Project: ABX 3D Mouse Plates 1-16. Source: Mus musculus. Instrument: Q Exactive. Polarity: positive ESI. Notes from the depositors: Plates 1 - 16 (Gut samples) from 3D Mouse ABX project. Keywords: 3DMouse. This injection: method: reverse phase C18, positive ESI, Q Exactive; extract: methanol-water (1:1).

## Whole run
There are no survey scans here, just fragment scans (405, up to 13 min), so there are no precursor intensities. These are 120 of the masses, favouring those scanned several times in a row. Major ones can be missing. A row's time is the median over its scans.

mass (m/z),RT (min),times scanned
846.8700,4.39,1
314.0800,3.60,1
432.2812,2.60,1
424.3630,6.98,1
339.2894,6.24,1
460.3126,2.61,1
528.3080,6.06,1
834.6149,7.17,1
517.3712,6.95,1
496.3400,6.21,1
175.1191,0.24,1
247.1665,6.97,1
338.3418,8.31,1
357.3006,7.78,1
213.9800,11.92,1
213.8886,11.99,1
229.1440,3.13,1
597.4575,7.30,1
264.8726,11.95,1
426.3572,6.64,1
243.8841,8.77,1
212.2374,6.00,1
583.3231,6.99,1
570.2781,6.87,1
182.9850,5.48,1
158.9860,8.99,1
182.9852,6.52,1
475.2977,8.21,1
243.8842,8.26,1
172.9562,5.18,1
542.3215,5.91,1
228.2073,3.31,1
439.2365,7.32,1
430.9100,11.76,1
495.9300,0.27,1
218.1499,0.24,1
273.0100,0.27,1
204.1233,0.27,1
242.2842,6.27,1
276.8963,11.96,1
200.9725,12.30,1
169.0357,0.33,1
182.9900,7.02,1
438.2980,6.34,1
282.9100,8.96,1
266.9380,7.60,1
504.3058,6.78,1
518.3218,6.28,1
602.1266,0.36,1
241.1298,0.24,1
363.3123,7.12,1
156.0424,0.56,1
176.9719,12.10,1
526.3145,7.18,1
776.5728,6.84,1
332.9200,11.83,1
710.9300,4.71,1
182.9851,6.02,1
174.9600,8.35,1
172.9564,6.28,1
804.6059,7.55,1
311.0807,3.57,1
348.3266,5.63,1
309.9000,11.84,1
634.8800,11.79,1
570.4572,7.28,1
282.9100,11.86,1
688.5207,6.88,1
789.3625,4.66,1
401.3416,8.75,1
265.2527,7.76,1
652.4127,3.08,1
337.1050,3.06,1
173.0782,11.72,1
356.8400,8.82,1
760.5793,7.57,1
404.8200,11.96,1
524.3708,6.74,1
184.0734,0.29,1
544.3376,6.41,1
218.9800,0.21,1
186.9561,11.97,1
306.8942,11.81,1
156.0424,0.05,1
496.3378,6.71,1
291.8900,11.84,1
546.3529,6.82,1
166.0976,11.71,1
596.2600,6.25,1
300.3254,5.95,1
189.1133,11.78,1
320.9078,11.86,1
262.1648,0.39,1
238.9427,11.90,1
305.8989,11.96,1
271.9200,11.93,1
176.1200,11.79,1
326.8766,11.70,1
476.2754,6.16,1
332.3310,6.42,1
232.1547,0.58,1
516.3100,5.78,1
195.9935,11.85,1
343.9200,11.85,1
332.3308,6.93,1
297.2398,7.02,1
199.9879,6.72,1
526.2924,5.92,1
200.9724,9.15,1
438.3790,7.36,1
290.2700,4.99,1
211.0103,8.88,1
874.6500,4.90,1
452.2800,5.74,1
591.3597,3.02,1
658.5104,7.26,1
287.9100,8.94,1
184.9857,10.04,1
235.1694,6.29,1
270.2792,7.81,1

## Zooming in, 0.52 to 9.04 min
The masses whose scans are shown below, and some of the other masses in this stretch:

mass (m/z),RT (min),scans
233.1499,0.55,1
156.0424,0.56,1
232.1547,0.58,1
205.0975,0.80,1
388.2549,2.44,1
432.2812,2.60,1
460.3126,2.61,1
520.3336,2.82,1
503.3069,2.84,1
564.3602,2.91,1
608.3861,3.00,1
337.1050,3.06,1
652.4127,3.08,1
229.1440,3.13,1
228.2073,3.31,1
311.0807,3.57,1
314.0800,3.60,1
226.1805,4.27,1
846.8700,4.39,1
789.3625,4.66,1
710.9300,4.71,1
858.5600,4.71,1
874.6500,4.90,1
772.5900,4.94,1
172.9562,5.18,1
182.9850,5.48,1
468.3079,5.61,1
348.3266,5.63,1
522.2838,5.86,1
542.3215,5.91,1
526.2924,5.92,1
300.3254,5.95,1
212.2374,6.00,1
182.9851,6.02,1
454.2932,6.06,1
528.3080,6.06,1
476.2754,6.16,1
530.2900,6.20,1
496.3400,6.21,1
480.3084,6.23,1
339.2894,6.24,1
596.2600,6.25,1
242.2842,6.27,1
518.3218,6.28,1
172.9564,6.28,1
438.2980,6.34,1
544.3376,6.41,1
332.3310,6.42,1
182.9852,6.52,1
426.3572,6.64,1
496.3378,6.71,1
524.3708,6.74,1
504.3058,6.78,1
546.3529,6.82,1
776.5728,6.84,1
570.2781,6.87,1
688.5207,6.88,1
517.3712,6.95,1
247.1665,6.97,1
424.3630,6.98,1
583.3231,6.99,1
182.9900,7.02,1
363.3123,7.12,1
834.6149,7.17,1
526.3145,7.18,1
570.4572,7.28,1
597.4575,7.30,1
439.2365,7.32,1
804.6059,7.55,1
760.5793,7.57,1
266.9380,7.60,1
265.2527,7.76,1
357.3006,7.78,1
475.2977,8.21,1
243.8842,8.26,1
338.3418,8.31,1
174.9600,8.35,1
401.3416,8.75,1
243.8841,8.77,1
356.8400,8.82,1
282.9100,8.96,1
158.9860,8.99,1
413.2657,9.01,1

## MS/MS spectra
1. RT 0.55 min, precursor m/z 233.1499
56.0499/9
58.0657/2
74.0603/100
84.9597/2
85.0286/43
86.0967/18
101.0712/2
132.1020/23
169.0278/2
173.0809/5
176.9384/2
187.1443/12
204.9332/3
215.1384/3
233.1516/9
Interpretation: C10H21N2O4+; most likely C10H20N2O4 as [M+H]+. No structure assigned. Likely class: Carboxylic acids and derivatives.
Annotated peaks: 56.0499 = C3H6N+; 74.0603 = C3H8NO+; 85.0286 = C4H5O2+; 86.0967 = C5H12N+; 132.1020 = C6H14NO2+; 173.0809 = C8H13O4+ loss of C2H8N2; 187.1443 = C9H19N2O2+ loss of CH2O2; 233.1516 = precursor

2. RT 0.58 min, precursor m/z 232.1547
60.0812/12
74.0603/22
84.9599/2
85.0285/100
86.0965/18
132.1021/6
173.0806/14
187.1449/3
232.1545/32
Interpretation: Fragments are those of a acylcarnitine. Mass fits CAR 4:0, C11H21NO4, as [M+H]+. Branching and the place of the chain on the backbone are not determined.
Annotated peaks: 60.0812 = C3H10N+; 74.0603 = C3H8NO+; 85.0285 = C4H5O2+; 86.0965 = C5H12N+; 132.1021 = C6H14NO2+; 173.0806 = C8H13O4+ loss of C3H9N; 232.1545 = precursor

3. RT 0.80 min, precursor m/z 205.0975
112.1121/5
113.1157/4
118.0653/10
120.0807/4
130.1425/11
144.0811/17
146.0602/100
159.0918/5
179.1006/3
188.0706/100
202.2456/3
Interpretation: C11H12N2O2, seen as [M+H]+. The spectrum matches Tryptophan, c1ccc2[nH]cc(CC(N)C(=O)O)c2c1 (MSI level 2). Could also be O=C(O)CNCc1c[nH]c2ccccc12. Compound class: Organoheterocyclic compounds > Indoles and derivatives.
Annotated peaks: 118.0653 = C8H8N+ loss of C3H5NO2; 144.0811 = C10H10N+ loss of CH3NO2; 146.0602 = C9H8NO+ loss of C2H5NO; 159.0918 = C10H11N2+ loss of CH2O2; 188.0706 = C11H10NO2+ loss of NH3

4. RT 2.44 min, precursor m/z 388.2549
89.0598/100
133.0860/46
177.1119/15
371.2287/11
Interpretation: [M+NH4]+ of C16H34O9: Octaethylene glycol, OCCOCCOCCOCCOCCOCCOCCOCCO. Likely class: Organooxygen compounds.
Candidates for C16H34O9 [M+NH4]+, with the chance of each: Octaethylene glycol, OCCOCCOCCOCCOCCOCCOCCOCCO, p=0.91; other, p=0.09
Annotated peaks: 89.0598 = C4H9O2+ from *CCOCCO; 133.0860 = C6H13O3+ from *CCOCCOCCO; 177.1119 = C8H17O4+ from *CCOCCOCCOCCO; 371.2287 = C16H35O9+ loss of NH3

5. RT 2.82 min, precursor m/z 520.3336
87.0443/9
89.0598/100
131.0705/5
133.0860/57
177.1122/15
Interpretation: C22H46O12, seen as [M+NH4]+. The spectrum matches undecaethylene glycol, OCCOCCOCCOCCOCCOCCOCCOCCOCCOCCOCCO (MSI level 2). Stereochemistry is not determined. Compound class: Organooxygen compounds.
Annotated peaks: 87.0443 = C4H7O2+; 89.0598 = C4H9O2+ from *CCOCCO; 131.0705 = C6H11O3+; 133.0860 = C6H13O3+ from *CCOCCOCCO; 177.1122 = C8H17O4+ from *CCOCCOCCOCCO

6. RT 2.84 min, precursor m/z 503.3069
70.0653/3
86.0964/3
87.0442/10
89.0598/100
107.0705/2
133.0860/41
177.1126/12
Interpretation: Appears at about the same time as scan 5, and the two masses fit one molecule, C22H46O12, as [M+NH4]+ there and [M+H]+ here. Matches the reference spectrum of undecaethylene glycol. Formula C22H46O12, ion [M+H]+, structure OCCOCCOCCOCCOCCOCCOCCOCCOCCOCCOCCO. (Organic oxygen compounds / Organooxygen compounds).
Annotated peaks: 87.0442 = C4H7O2+; 89.0598 = C4H9O2+ from *CCOCCO; 107.0705 = C4H11O3+ from *OCCOCCO; 133.0860 = C6H13O3+ from *CCOCCOCCO; 177.1126 = C8H17O4+ from *CCOCCOCCOCCO

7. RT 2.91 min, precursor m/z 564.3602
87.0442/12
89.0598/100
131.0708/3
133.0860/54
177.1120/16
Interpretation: Neutral formula C24H50O13 ([M+NH4]+); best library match dodecaethylene glycol, SMILES OCCOCCOCCOCCOCCOCCOCCOCCOCCOCCOCCOCCO. Isomers are not excluded. Belongs to Organooxygen compounds.
Annotated peaks: 87.0442 = C4H7O2+; 89.0598 = C4H9O2+ from *CCOCCO; 131.0708 = C6H11O3+; 133.0860 = C6H13O3+ from *CCOCCOCCO; 177.1120 = C8H17O4+ from *CCOCCOCCOCCO

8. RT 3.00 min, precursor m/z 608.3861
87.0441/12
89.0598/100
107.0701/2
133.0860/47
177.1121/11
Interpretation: [M+NH4]+ of C26H54O14: HO-PEG13-OH, OCCOCCOCCOCCOCCOCCOCCOCCOCCOCCOCCOCCOCCO. Likely class: Organooxygen compounds.
Candidates for C26H54O14 [M+NH4]+, with the chance of each: HO-PEG13-OH, OCCOCCOCCOCCOCCOCCOCCOCCOCCOCCOCCOCCOCCO, p=0.97; other, p=0.03
Annotated peaks: 87.0441 = C4H7O2+; 89.0598 = C4H9O2+ from *CCOCCO; 133.0860 = C6H13O3+ from *CCOCCOCCO; 177.1121 = C8H17O4+ from *CCOCCOCCOCCO

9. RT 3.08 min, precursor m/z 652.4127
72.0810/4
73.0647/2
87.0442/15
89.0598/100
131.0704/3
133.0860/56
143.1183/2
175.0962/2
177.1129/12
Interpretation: Formula C28H58O15, ion [M+NH4]+. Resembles HO-PEG14-OH (OCCOCCOCCOCCOCCOCCOCCOCCOCCOCCOCCOCCOCCOCCO) but not peak for peak; possibly an isomer.
Annotated peaks: 73.0647 = C4H9O+; 87.0442 = C4H7O2+; 89.0598 = C4H9O2+; 131.0704 = C6H11O3+; 133.0860 = C6H13O3+; 175.0962 = C8H15O4+; 177.1129 = C8H17O4+

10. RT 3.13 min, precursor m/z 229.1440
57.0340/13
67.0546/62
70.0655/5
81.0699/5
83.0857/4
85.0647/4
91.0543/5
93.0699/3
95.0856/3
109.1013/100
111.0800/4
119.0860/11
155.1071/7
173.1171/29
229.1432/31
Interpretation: C12H21O4+; most likely C12H20O4 as [M+H]+. No structure assigned.
Annotated peaks: 57.0340 = C3H5O+; 67.0546 = C5H7+; 81.0699 = C6H9+; 85.0647 = C5H9O+; 91.0543 = C7H7+; 109.1013 = C8H13+; 119.0860 = C9H11+; 155.1071 = C9H15O2+ loss of C3H6O2; 173.1171 = C9H17O3+ loss of C3H4O; 229.1432 = precursor

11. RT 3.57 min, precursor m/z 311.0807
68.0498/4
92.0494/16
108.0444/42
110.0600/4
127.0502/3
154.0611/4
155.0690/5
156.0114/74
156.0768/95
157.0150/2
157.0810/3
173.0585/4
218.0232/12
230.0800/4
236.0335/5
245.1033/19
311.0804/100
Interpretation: Sulfadimethoxine, C12H14N4O4S, [M+H]+, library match (level 2). SMILES COc1cc(NS(=O)(=O)c2ccc(N)cc2)nc(OC)n1 The isomer Sulfadoxine (COc1ncnc(NS(=O)(=O)c2ccc(N)cc2)c1OC) fits about as well. Compound class: Benzene and substituted derivatives.
Annotated peaks: 92.0494 = C6H6N+; 108.0444 = C6H6NO+; 110.0600 = C6H8NO+; 127.0502 = C5H7N2O2+; 154.0611 = C6H8N3O2+; 156.0114 = C6H6NO2S+; 156.0768 = C6H10N3O2+; 218.0232 = C6H8N3O4S+ loss of C6H7N; 245.1033 = C12H13N4O2+ loss of H2O2S; 311.0804 = precursor

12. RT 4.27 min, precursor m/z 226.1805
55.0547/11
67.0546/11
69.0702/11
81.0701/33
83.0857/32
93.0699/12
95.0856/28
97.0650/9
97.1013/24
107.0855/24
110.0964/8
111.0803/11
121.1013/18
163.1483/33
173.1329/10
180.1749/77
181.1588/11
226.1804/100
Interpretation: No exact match. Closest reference: FA 13:1;O2 ([M+H-H2O]+ 227.1642), shifted by -0.9840 (+HN -O). That gives C13H24NO2+. Probably O replaced by NH (such as acid to amide); the site is not known. The link is tentative.
Annotated peaks: 55.0547 = C4H7+; 67.0546 = C5H7+; 69.0702 = C5H9+; 81.0701 = C6H9+; 83.0857 = C6H11+; 93.0699 = C7H9+; 95.0856 = C7H11+; 97.0650 = C6H9O+; 97.1013 = C7H13+; 107.0855 = C8H11+; 110.0964 = C7H12N+; 111.0803 = C7H11O+; 121.1013 = C9H13+; 163.1483 = C12H19+ loss of CH5NO2; 180.1749 = C12H22N+ loss of CH2O2; 181.1588 = C12H21O+ loss of CH3NO; 226.1804 = precursor

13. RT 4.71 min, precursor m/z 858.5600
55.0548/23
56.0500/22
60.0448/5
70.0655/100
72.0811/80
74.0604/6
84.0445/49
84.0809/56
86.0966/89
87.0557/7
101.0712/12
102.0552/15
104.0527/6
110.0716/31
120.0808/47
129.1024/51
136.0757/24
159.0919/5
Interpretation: Small ions: 159.0919 C10H11N2+, 136.0757 C8H10NO+, 129.1024 C6H13N2O+, 120.0808 C8H10N+, 110.0716 C5H8N3+, 102.0552 C4H8NO2+, 101.0712 C4H9N2O+, 87.0557 C3H7N2O+, 86.0966 C5H12N+, 84.0809 C5H10N+, 84.0445 C4H6NO+, 74.0604 C3H8NO+, 72.0811 C4H10N+, 70.0655 C4H8N+, 60.0448 C2H6NO+, 56.0500 C3H6N+, 55.0548 C4H7+.

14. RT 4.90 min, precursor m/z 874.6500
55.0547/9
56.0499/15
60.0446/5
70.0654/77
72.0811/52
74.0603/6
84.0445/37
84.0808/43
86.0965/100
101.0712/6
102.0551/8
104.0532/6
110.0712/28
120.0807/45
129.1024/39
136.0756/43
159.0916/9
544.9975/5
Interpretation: Small ions: 159.0916 C10H11N2+, 129.1024 C6H13N2O+, 120.0807 C8H10N+, 110.0712 C5H8N3+, 102.0551 C4H8NO2+, 101.0712 C4H9N2O+, 86.0965 C5H12N+, 84.0808 C5H10N+, 84.0445 C4H6NO+, 74.0603 C3H8NO+, 72.0811 C4H10N+, 70.0654 C4H8N+, 56.0499 C3H6N+, 55.0547 C4H7+.

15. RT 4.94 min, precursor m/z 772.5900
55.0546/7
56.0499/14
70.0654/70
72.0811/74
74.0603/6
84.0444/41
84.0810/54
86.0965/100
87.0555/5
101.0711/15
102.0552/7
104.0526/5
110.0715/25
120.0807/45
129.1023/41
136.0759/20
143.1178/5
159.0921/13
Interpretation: Small ions: 159.0921 C10H11N2+, 136.0759 C8H10NO+, 129.1023 C6H13N2O+, 120.0807 C8H10N+, 110.0715 C5H8N3+, 102.0552 C4H8NO2+, 101.0711 C4H9N2O+, 87.0555 C3H7N2O+, 86.0965 C5H12N+, 84.0810 C5H10N+, 84.0444 C4H6NO+, 74.0603 C3H8NO+, 72.0811 C4H10N+, 70.0654 C4H8N+, 56.0499 C3H6N+, 55.0546 C4H7+.

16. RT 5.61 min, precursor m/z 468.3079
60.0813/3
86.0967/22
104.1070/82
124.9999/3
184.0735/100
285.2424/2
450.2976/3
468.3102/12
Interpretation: Fragments are those of a lysophosphatidylcholine. Mass fits LPC 14:0, C22H46NO7P, as [M+H]+.
Annotated peaks: 86.0967 = C5H12N+; 104.1070 = C5H14NO+; 184.0735 = C5H15NO4P+; 468.3102 = precursor

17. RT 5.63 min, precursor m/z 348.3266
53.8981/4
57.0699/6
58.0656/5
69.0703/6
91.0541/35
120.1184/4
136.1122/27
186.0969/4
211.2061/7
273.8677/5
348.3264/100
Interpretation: Ion formula C23H42NO+; adduct and structure open. Likely class: Benzene and substituted derivatives.
Annotated peaks: 57.0699 = C4H9+; 58.0656 = C3H8N+; 69.0703 = C5H9+; 91.0541 = C7H7+; 136.1122 = C9H14N+; 211.2061 = C14H27O+; 348.3264 = precursor

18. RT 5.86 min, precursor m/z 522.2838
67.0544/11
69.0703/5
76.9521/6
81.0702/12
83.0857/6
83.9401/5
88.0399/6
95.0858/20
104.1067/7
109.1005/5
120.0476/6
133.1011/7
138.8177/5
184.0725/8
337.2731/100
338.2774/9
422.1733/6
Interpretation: Ion formula C24H45NO9P+; adduct and structure open. Likely class: Glycerophospholipids.
Annotated peaks: 67.0544 = C5H7+; 69.0703 = C5H9+; 81.0702 = C6H9+; 83.0857 = C6H11+; 88.0399 = C3H6NO2+; 95.0858 = C7H11+; 104.1067 = C5H14NO+; 109.1005 = C8H13+; 133.1011 = C10H13+; 184.0725 = C5H15NO4P+; 337.2731 = C21H37O3+

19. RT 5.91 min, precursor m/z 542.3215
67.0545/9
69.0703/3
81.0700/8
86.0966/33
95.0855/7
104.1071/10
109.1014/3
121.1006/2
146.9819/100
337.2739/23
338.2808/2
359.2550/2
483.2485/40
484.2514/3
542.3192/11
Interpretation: C26H50NNaO7P+; most likely C26H50NO7P as [M+Na]+. No structure assigned. Likely class: Glycerophospholipids.
Annotated peaks: 67.0545 = C5H7+; 81.0700 = C6H9+; 86.0966 = C5H12N+; 95.0855 = C7H11+; 104.1071 = C5H14NO+; 146.9819 = C2H5NaO4P+; 337.2739 = C21H37O3+; 483.2485 = C23H41NaO7P+ loss of C3H9N; 542.3192 = precursor

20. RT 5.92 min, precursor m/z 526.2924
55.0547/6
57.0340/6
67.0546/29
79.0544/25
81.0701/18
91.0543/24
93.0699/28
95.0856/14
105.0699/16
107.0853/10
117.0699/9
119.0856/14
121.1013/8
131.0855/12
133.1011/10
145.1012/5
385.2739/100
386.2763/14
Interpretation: [M+H]+ of LPE 22:6, C27H44NO7P (rule-based lipid annotation).
Annotated peaks: 55.0547 = C4H7+; 57.0340 = C3H5O+; 67.0546 = C5H7+; 79.0544 = C6H7+; 81.0701 = C6H9+; 91.0543 = C7H7+; 93.0699 = C7H9+; 95.0856 = C7H11+; 105.0699 = C8H9+; 107.0853 = C8H11+; 117.0699 = C9H9+; 119.0856 = C9H11+; 121.1013 = C9H13+; 131.0855 = C10H11+; 133.1011 = C10H13+; 145.1012 = C11H13+; 385.2739 = C25H37O3+

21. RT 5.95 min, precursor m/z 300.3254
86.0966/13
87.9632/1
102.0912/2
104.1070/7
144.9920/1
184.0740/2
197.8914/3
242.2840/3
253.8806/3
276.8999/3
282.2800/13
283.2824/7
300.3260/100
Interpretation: Best ion formula, uncertain: C19H42NO+. This scan alone may not settle the call.

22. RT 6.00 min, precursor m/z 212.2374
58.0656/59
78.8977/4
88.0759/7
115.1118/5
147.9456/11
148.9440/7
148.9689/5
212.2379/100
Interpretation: Ion formula C14H30N+; adduct and structure open.
Annotated peaks: 58.0656 = C3H8N+; 212.2379 = precursor

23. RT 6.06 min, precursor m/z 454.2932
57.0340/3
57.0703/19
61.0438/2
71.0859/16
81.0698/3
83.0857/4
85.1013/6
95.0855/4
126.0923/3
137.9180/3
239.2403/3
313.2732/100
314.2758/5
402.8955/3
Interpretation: [M+H]+ of LPE 16:0, C21H44NO7P (rule-based lipid annotation).
Annotated peaks: 57.0703 = C4H9+; 71.0859 = C5H11+; 83.0857 = C6H11+; 85.1013 = C6H13+; 95.0855 = C7H11+; 313.2732 = C19H37O3+

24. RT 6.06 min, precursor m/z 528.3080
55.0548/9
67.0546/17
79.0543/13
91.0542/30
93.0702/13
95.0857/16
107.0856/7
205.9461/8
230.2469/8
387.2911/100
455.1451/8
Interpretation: Fragments are those of a lysophosphatidylethanolamine. Mass fits LPE 22:5, C27H46NO7P, as [M+H]+.
Annotated peaks: 55.0548 = C4H7+; 67.0546 = C5H7+; 79.0543 = C6H7+; 91.0542 = C7H7+; 93.0702 = C7H9+; 95.0857 = C7H11+; 107.0856 = C8H11+; 387.2911 = C25H39O3+

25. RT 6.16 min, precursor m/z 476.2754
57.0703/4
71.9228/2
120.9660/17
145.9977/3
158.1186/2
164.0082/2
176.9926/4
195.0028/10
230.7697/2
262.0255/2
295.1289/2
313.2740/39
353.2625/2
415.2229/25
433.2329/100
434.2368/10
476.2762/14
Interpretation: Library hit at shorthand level: LPE 16:0 | C21H44NO7P | [M+Na]+. Branching and the place of the chain on the backbone are not determined. Class: lysophosphatidylethanolamine.
Annotated peaks: 145.9977 = C2H6NNaO3P+; 164.0082 = C2H8NNaO4P+; 176.9926 = C3H7NaO5P+; 195.0028 = C3H9NaO6P+; 313.2740 = C19H37O3+; 415.2229 = C19H37NaO6P+ loss of C2H7NO; 433.2329 = C19H39NaO7P+ loss of C2H5N; 476.2762 = precursor

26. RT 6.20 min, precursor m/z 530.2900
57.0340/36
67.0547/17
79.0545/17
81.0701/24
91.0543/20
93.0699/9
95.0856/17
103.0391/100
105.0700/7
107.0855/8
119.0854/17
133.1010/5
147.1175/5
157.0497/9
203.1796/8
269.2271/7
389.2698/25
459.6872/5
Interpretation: Ion formula C26H45NO8P+; adduct and structure open. Likely class: Glycerophospholipids.
Annotated peaks: 57.0340 = C3H5O+; 67.0547 = C5H7+; 79.0545 = C6H7+; 81.0701 = C6H9+; 91.0543 = C7H7+; 93.0699 = C7H9+; 95.0856 = C7H11+; 103.0391 = C4H7O3+; 105.0700 = C8H9+; 107.0855 = C8H11+; 119.0854 = C9H11+; 133.1010 = C10H13+; 147.1175 = C11H15+; 157.0497 = C7H9O4+; 203.1796 = C15H23+; 269.2271 = C20H29+; 389.2698 = C24H37O4+

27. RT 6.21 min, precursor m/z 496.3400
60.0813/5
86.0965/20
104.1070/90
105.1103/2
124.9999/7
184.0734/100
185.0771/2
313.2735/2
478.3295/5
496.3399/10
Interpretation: Fragments are those of a lysophosphatidylcholine. Mass fits LPC 16:0, C24H50NO7P, as [M+H]+. The spectrum gives chain length, not branching or attachment site.
Annotated peaks: 60.0813 = C3H10N+; 86.0965 = C5H12N+; 104.1070 = C5H14NO+; 124.9999 = C2H6O4P+; 184.0734 = C5H15NO4P+; 478.3295 = C24H49NO6P+ loss of H2O; 496.3399 = precursor

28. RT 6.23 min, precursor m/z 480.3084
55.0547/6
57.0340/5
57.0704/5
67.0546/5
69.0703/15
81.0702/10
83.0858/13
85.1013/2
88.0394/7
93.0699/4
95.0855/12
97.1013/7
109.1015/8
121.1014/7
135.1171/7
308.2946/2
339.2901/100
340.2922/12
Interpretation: [M+H]+ of LPE 18:1, C23H46NO7P (rule-based lipid annotation). Double-bond position and branching are not determined.
Annotated peaks: 55.0547 = C4H7+; 57.0340 = C3H5O+; 57.0704 = C4H9+; 67.0546 = C5H7+; 69.0703 = C5H9+; 81.0702 = C6H9+; 83.0858 = C6H11+; 88.0394 = C3H6NO2+; 93.0699 = C7H9+; 95.0855 = C7H11+; 97.1013 = C7H13+; 109.1015 = C8H13+; 121.1014 = C9H13+; 135.1171 = C10H15+; 339.2901 = C21H39O3+

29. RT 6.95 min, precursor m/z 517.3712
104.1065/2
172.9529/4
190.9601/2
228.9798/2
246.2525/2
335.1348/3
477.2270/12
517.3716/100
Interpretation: Ion formula C26H54NaO8+; adduct and structure open. This ion alone may not settle the call.

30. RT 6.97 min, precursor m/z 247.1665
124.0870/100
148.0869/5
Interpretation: Best ion formula, uncertain: C12H19N6+.
Annotated peaks: 124.0870 = C6H10N3+; 148.0869 = C8H10N3+ loss of C4H9N3

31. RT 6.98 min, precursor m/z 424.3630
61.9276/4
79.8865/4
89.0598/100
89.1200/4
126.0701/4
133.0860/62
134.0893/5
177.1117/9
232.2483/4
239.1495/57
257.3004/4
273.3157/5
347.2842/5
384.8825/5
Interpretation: Likely Laureth-5, CCCCCCCCCCCCOCCOCCOCCOCCOCCO or a close isomer (C22H46O6, [M+NH4]+). Likely class: Organooxygen compounds.
Candidates for C22H46O6 [M+NH4]+, with the chance of each: Laureth-5, CCCCCCCCCCCCOCCOCCOCCOCCOCCO, p=0.48; CCCCCCCCCCC(C)OCCOCCOCCOCCOCCO, p=0.17; CCCCCCCCCC(CC)OCCOCCOCCOCCOCCO, p=0.09; CCCCCCCC(CCCC)OCCOCCOCCOCCOCCO, p=0.04; other, p=0.22
Annotated peaks: 239.1495 = C10H23O6+

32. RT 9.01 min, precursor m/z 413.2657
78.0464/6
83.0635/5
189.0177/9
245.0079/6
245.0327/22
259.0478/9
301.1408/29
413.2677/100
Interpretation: Tentatively Dioctyl Phthalate, CCCCCCCCOC(=O)c1ccccc1C(=O)OCCCCCCCC or a related isomer (C24H38O4, [M+Na]+).

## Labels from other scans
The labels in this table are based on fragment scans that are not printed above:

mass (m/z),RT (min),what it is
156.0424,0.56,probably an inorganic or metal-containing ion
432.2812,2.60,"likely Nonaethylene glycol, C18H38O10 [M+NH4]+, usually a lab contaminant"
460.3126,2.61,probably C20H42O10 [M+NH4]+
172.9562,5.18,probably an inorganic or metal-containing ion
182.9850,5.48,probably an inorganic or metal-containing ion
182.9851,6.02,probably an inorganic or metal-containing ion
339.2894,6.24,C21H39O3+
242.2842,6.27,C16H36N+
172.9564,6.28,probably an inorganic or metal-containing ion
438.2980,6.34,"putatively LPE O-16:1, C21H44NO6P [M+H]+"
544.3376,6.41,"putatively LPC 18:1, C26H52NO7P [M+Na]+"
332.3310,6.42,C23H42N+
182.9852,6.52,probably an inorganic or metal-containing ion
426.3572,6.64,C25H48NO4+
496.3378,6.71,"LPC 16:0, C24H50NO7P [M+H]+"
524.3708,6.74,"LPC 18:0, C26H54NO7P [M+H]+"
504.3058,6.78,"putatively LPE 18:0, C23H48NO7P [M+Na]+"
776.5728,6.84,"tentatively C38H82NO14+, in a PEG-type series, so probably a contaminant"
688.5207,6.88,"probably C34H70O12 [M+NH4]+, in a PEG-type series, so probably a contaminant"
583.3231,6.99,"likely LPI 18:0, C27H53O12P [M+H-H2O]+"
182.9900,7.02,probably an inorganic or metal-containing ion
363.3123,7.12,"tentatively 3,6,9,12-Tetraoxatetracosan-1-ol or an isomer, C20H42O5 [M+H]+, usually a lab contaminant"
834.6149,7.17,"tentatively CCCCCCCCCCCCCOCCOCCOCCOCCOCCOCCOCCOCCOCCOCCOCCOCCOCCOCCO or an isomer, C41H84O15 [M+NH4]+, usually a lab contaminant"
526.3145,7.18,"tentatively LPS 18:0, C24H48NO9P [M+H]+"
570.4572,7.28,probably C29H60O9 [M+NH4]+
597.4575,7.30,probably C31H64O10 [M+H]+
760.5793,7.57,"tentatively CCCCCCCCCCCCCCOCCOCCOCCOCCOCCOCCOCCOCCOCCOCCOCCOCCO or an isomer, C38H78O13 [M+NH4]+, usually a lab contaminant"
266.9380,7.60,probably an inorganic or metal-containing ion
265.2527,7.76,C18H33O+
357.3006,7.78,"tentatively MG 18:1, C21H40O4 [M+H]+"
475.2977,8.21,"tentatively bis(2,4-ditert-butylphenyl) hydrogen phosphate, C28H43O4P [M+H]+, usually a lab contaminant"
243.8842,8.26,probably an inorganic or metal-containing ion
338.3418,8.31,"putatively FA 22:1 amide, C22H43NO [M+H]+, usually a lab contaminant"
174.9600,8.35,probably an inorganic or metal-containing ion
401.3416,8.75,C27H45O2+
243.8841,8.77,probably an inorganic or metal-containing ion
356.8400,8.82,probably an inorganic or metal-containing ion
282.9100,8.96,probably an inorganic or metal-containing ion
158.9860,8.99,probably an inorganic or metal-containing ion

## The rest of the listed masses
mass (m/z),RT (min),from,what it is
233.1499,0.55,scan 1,probably C10H20N2O4 [M+H]+
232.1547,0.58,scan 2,"CAR 4:0, C11H21NO4 [M+H]+"
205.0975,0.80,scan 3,"putatively Tryptophan or an isomer, C11H12N2O2 [M+H]+"
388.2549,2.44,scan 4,"Octaethylene glycol, C16H34O9 [M+NH4]+, usually a lab contaminant"
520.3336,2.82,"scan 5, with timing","probably [M+NH4]+ of the molecule that gives 503.3069 (putatively undecaethylene glycol), usually a lab contaminant"
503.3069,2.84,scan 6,"putatively undecaethylene glycol, C22H46O12 [M+H]+, usually a lab contaminant"
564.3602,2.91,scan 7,"putatively dodecaethylene glycol, C24H50O13 [M+NH4]+, usually a lab contaminant"
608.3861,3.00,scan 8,"HO-PEG13-OH, C26H54O14 [M+NH4]+, usually a lab contaminant"
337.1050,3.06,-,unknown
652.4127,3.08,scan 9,"tentatively HO-PEG14-OH or an isomer, C28H58O15 [M+NH4]+, usually a lab contaminant"
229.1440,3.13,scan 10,probably C12H20O4 [M+H]+
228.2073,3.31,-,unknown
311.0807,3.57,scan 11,"putatively Sulfadimethoxine or an isomer, C12H14N4O4S [M+H]+, often an added standard"
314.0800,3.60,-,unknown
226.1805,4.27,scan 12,C13H24NO2+
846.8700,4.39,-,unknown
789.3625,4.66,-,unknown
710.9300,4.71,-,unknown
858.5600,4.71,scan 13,unknown
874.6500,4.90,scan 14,unknown
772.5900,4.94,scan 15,unknown
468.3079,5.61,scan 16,"LPC 14:0, C22H46NO7P [M+H]+"
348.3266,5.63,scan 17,C23H42NO+
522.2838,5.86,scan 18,C24H45NO9P+
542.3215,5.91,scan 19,probably C26H50NO7P [M+Na]+
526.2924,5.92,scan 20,"LPE 22:6, C27H44NO7P [M+H]+"
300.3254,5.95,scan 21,tentatively C19H42NO+
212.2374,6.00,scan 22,C14H30N+
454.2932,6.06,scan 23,"LPE 16:0, C21H44NO7P [M+H]+"
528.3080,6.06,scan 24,"LPE 22:5, C27H46NO7P [M+H]+"
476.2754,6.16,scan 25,"putatively LPE 16:0, C21H44NO7P [M+Na]+"
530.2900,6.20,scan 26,C26H45NO8P+
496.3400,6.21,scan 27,"LPC 16:0, C24H50NO7P [M+H]+"
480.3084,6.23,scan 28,"LPE 18:1, C23H46NO7P [M+H]+"
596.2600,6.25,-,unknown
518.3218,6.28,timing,probably [M+Na]+ of the molecule that gives 496.3400 (LPC 16:0)
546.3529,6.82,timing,probably [M+Na]+ of the molecule that gives 524.3708 (LPC 18:0)
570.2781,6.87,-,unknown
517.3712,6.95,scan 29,probably C26H54NaO8+
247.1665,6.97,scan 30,tentatively C12H19N6+
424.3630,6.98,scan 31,"likely Laureth-5 or an isomer, C22H46O6 [M+NH4]+, usually a lab contaminant"
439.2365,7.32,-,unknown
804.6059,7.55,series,"likely a PEG-type polymer or detergent, in a series with steps of C2H4O"
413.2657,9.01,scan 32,"tentatively Dioctyl Phthalate or an isomer, C24H38O4 [M+Na]+, usually a lab contaminant"

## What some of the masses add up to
- At 2.84 min, 2 masses probably come from one molecule, putatively undecaethylene glycol (C22H46O12), usually a lab contaminant: 503.3069 [M+H]+ and 520.3336 [M+NH4]+.
- At 6.21 min, 2 masses probably come from one molecule, LPC 16:0 (C24H50NO7P): 496.3400 [M+H]+ and 518.3218 [M+Na]+.
- At 6.74 min, 2 masses probably come from one molecule, LPC 18:0 (C26H54NO7P): 524.3708 [M+H]+ and 546.3529 [M+Na]+.